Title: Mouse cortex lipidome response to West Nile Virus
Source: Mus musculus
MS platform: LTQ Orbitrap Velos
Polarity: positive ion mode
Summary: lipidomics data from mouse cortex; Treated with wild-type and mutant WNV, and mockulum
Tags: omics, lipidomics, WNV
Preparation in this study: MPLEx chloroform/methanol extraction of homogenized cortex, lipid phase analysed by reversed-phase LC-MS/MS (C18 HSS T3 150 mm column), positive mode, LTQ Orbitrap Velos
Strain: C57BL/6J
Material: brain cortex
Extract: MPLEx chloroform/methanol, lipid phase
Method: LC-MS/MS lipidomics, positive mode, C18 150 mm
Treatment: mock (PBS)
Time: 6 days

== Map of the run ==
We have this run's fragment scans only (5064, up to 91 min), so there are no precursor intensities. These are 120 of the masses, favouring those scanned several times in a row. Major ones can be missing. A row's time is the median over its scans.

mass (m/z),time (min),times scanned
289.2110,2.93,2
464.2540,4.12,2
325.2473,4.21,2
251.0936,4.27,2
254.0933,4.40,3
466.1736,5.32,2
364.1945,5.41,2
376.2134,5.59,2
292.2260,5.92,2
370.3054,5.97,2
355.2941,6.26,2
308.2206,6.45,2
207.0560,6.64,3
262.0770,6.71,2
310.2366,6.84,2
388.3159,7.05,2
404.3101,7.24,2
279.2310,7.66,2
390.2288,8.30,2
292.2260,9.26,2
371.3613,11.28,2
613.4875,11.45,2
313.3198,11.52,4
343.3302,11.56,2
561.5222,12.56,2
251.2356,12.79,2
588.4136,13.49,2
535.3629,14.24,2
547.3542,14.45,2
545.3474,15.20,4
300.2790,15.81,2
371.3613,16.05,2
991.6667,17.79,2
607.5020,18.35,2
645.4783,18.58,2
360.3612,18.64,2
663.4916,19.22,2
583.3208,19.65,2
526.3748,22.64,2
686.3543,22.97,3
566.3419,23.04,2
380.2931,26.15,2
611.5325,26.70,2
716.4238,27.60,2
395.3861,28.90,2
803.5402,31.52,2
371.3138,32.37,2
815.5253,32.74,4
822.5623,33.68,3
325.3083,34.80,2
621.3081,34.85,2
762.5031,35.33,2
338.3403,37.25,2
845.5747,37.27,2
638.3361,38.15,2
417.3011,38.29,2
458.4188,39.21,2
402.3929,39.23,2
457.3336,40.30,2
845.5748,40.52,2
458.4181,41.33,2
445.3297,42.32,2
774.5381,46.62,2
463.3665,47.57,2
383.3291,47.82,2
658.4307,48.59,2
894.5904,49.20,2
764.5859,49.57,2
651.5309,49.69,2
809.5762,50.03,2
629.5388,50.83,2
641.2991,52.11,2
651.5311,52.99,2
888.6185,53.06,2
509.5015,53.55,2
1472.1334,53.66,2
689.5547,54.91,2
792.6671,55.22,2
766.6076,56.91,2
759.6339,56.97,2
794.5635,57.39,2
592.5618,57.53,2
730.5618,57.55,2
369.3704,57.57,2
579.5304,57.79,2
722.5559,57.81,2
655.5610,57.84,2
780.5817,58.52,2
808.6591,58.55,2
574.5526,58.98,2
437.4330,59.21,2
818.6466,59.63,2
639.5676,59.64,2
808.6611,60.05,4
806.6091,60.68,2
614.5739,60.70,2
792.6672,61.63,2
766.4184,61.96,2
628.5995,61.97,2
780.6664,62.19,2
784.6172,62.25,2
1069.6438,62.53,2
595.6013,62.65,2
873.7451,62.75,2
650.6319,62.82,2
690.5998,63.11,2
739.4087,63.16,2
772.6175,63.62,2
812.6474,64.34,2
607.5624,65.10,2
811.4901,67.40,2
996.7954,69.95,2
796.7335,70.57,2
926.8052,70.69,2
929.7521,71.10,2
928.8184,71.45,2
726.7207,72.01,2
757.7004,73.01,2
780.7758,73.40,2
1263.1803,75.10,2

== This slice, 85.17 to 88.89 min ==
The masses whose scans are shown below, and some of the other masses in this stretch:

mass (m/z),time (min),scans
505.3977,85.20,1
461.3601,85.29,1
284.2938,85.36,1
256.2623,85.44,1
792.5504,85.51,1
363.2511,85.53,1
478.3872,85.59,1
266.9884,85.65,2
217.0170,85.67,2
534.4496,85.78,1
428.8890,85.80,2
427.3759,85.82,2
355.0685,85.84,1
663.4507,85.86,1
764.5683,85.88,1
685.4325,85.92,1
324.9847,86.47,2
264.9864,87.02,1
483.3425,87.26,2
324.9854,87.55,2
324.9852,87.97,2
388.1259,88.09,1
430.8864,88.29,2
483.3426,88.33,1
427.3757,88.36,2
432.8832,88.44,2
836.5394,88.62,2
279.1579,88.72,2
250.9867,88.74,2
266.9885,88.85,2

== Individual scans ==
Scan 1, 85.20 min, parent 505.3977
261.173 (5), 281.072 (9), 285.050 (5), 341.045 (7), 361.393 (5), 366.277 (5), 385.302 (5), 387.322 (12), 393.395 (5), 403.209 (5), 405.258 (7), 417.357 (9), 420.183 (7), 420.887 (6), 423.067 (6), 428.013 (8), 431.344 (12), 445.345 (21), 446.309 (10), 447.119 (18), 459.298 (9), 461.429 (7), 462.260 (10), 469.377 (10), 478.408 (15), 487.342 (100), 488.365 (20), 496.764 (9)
Best ion formula, uncertain: C30H53N2O4+. This scan alone may not settle the call.

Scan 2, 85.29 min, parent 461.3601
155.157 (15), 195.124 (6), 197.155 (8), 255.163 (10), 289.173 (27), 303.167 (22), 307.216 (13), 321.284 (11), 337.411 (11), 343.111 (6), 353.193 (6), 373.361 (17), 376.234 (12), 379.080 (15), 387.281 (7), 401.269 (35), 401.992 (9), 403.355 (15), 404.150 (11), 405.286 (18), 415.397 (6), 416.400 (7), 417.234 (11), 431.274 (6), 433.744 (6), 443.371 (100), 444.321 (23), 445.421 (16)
Best ion formula, uncertain: C29H49O4+. This scan alone may not settle the call. Much of the strong signal is not assigned to this ion.

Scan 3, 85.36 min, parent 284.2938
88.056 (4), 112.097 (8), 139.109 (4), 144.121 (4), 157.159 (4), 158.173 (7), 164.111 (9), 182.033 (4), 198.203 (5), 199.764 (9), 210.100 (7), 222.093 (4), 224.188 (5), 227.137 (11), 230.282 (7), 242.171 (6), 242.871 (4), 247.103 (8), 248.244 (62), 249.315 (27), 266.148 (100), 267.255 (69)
Best ion formula, uncertain: C18H38NO+.

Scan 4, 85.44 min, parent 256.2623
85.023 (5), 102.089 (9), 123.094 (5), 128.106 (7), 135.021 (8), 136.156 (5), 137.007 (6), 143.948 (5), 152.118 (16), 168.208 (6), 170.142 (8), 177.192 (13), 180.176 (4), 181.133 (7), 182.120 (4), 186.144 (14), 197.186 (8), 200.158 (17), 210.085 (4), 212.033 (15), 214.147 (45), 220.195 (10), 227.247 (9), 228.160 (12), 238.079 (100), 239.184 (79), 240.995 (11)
Best ion formula, uncertain: C16H34NO+. Much of the strong signal is not assigned to this ion.

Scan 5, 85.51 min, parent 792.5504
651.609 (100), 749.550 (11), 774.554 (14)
Composition C45H79NO8P+; not identified further. This scan alone may not settle the call. Much of the strong signal is not assigned to this ion.

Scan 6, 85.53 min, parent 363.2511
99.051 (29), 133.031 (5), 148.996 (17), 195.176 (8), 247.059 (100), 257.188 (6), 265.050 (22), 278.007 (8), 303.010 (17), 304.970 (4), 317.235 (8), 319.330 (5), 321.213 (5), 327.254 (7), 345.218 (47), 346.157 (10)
Best ion formula, uncertain: C22H35O4+. This scan alone may not settle the call. Much of the strong signal is not assigned to this ion.

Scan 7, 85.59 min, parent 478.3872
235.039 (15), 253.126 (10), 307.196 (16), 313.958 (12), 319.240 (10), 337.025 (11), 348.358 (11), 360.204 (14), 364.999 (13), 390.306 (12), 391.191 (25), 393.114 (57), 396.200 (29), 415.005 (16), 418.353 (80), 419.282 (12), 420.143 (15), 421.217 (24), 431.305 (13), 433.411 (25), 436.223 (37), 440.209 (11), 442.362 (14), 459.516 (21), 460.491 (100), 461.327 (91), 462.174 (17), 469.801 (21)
Best ion formula, uncertain: C29H52NO4+. This scan alone may not settle the call. Much of the strong signal is not assigned to this ion.

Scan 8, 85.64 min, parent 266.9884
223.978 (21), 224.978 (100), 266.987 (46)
Reads as inorganic or metal-containing ion.

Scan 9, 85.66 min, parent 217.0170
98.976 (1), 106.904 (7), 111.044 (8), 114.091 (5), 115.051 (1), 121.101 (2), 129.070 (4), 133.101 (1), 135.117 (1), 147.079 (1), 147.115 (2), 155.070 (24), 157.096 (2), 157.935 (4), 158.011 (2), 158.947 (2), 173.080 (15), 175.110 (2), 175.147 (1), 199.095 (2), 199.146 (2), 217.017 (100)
Small ions: 111.044 C6H7O2+.

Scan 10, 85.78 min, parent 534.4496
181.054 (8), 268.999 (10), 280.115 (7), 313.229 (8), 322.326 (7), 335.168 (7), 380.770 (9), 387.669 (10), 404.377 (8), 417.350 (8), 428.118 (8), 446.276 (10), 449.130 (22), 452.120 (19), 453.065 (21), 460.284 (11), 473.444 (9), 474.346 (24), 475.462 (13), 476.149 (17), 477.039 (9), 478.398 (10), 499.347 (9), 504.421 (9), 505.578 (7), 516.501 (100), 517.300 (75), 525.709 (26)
Best ion formula, uncertain: C33H60NO4+. This scan alone may not settle the call. Much of the strong signal is not assigned to this ion.

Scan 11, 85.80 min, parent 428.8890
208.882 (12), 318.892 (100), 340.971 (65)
Composition C9H16Cl6O4P+; not identified further. This scan alone may not settle the call.

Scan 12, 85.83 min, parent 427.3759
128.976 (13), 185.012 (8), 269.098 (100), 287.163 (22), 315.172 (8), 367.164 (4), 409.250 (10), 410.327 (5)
Composition C26H51O4+; not identified further. This scan alone may not settle the call. Much of the strong signal is not assigned to this ion.

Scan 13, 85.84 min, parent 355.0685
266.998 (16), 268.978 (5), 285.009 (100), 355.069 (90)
Reads as siloxane background ion.

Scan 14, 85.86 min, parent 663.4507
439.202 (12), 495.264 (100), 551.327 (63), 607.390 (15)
[M+H]+ of C42H63O4P, probably Tris(2,4-di-tert-butylphenyl)phosphate, CC(C)(C)c1ccc(OP(=O)(Oc2ccc(C(C)(C)C)cc2C(C)(C)C)Oc2ccc(C(C)(C)C)cc2C(C)(C)C)c(C(C)(C)C)c1. Likely class: Organic phosphoric acids and derivatives.
Candidates for C42H63O4P [M+H]+, with the chance of each:
- Tris(2,4-di-tert-butylphenyl)phosphate, CC(C)(C)c1ccc(OP(=O)(Oc2ccc(C(C)(C)C)cc2C(C)(C)C)Oc2ccc(C(C)(C)C)cc2C(C)(C)C)c(C(C)(C)C)c1, p=0.80
- tris(3,5-ditert-butylphenyl) phosphate, CC(C)(C)c1cc(OP(=O)(Oc2cc(C(C)(C)C)cc(C(C)(C)C)c2)Oc2cc(C(C)(C)C)cc(C(C)(C)C)c2)cc(C(C)(C)C)c1, p=0.04
- none of these, p=0.16
Peak assignments:
- 607.390 C38H56O4P+ (loss of C4H8)
- 551.327 C34H48O4P+ (loss of C8H16)
- 495.264 C30H40O4P+ (loss of C12H24)
- 439.202 C26H32O4P+

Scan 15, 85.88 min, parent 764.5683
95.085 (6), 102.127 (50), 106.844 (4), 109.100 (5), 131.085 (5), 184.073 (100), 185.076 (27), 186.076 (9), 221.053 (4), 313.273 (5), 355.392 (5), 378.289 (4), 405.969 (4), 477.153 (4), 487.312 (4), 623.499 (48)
Small ions: 131.085 C10H11+, 102.127 C6H16N+, 95.085 C7H11+.

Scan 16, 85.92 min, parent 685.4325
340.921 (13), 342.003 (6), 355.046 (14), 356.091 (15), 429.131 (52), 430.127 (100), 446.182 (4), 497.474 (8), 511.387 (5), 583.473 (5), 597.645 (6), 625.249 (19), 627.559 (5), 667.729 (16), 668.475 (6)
Composition C42H63NaO4P+; not identified further. This ion alone may not settle the call.

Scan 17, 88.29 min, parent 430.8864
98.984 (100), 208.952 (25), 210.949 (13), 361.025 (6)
Reads as inorganic or metal-containing ion.

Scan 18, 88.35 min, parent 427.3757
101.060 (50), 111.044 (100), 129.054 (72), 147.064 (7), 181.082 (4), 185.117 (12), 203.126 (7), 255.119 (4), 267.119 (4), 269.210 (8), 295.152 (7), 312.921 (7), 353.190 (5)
C26H51O4+; most likely C26H50O4 as [M+H]+. No structure assigned.
Candidates for C26H50O4 [M+H]+, with the chance of each:
- bis(8-methylnonyl) hexanedioate, CC(C)CCCCCCCOC(=O)CCCCC(=O)OCCCCCCCC(C)C, p=0.21
- didecyl hexanedioate, CCCCCCCCCCOC(=O)CCCCC(=O)OCCCCCCCCCC, p=0.08
- bis(5-methyl-2-propan-2-ylhexyl) hexanedioate, CC(C)CCC(COC(=O)CCCCC(=O)OCC(CCC(C)C)C(C)C)C(C)C, p=0.03
- none of these, p=0.68
Peak assignments:
- 269.210 C16H29O3+ (loss of C10H22O)
- 185.117 C10H17O3+
- 147.064 C6H11O4+
- 129.054 C6H9O3+
- 111.044 C6H7O2+
- 101.060 C5H9O2+

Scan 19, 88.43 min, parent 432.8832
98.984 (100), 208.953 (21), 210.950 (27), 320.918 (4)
Reads as inorganic or metal-containing ion.

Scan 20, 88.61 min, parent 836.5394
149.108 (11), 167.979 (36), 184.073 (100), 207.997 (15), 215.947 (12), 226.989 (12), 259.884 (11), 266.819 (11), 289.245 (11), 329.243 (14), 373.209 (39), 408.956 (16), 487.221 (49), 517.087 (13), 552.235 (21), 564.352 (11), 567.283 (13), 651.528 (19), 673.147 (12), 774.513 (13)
Probably PS 40:6, C46H78NO10P, as [M+H]+.

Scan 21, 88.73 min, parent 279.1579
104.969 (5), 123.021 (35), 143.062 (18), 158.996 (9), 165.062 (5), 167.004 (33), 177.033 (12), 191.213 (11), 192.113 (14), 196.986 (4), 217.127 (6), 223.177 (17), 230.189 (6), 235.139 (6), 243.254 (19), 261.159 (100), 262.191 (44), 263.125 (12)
Composition C16H23O4+; not identified further. This scan alone may not settle the call. Much of the strong signal is not assigned to this ion.

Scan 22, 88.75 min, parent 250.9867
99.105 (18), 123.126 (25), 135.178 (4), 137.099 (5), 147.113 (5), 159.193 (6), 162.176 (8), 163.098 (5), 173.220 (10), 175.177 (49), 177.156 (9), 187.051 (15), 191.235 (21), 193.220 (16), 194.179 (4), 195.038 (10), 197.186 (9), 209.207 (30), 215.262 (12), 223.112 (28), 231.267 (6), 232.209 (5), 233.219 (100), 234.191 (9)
Reads as inorganic or metal-containing ion. This scan alone may not settle the call.

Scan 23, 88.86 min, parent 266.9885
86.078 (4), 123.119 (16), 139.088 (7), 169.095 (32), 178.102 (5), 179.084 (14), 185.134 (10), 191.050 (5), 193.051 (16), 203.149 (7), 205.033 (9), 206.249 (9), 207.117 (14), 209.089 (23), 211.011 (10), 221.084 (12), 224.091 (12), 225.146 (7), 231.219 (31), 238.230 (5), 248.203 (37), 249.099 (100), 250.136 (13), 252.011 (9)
Reads as inorganic or metal-containing ion. This scan alone may not settle the call.

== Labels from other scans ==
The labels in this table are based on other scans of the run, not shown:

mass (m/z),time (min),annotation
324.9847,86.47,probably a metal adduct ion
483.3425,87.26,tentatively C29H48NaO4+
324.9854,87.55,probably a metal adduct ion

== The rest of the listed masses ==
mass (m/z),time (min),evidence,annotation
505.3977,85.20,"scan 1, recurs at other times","tentatively C30H53N2O4+ (perhaps background, or a peak's tail)"
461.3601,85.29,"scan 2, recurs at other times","tentatively C29H49O4+ (the spectrum may be mixed) (perhaps background, or a peak's tail)"
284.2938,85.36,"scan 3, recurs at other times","tentatively C18H38NO+ (perhaps background, or a peak's tail)"
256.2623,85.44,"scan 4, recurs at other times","tentatively C16H34NO+ (the spectrum may be mixed) (perhaps background, or a peak's tail)"
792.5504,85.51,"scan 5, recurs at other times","probably C45H79NO8P+ (the spectrum may be mixed) (perhaps background, or a peak's tail)"
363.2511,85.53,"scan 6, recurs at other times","tentatively C22H35O4+ (the spectrum may be mixed) (perhaps background, or a peak's tail)"
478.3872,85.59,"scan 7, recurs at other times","tentatively C29H52NO4+ (the spectrum may be mixed) (perhaps background, or a peak's tail)"
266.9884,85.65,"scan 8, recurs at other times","probably an inorganic or metal-containing ion (perhaps background, or a peak's tail)"
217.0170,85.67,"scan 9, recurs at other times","unknown (perhaps background, or a peak's tail)"
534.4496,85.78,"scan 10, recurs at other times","tentatively C33H60NO4+ (the spectrum may be mixed) (perhaps background, or a peak's tail)"
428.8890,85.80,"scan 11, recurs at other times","probably C9H16Cl6O4P+ (perhaps background, or a peak's tail)"
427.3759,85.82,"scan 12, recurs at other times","probably C26H51O4+ (the spectrum may be mixed) (perhaps background, or a peak's tail)"
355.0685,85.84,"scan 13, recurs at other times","probably a siloxane background ion (perhaps background, or a peak's tail)"
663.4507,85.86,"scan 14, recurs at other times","likely Tris(2,4-di-tert-butylphenyl)phosphate, C42H63O4P [M+H]+, usually a lab contaminant (perhaps background, or a peak's tail)"
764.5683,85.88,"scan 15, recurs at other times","unknown (perhaps background, or a peak's tail)"
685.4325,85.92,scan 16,probably C42H63NaO4P+
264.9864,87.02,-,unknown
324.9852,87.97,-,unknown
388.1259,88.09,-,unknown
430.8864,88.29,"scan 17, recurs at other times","probably an inorganic or metal-containing ion (perhaps background, or a peak's tail)"
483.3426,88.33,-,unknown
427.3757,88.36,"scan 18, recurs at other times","probably C26H50O4 [M+H]+ (perhaps background, or a peak's tail)"
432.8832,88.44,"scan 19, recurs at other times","probably an inorganic or metal-containing ion (perhaps background, or a peak's tail)"
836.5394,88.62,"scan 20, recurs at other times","likely PS 40:6, C46H78NO10P [M+H]+ (perhaps background, or a peak's tail)"
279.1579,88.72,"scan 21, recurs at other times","probably C16H23O4+ (the spectrum may be mixed) (perhaps background, or a peak's tail)"
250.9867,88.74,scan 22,probably an inorganic or metal-containing ion
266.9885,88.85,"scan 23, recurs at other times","probably an inorganic or metal-containing ion (perhaps background, or a peak's tail)"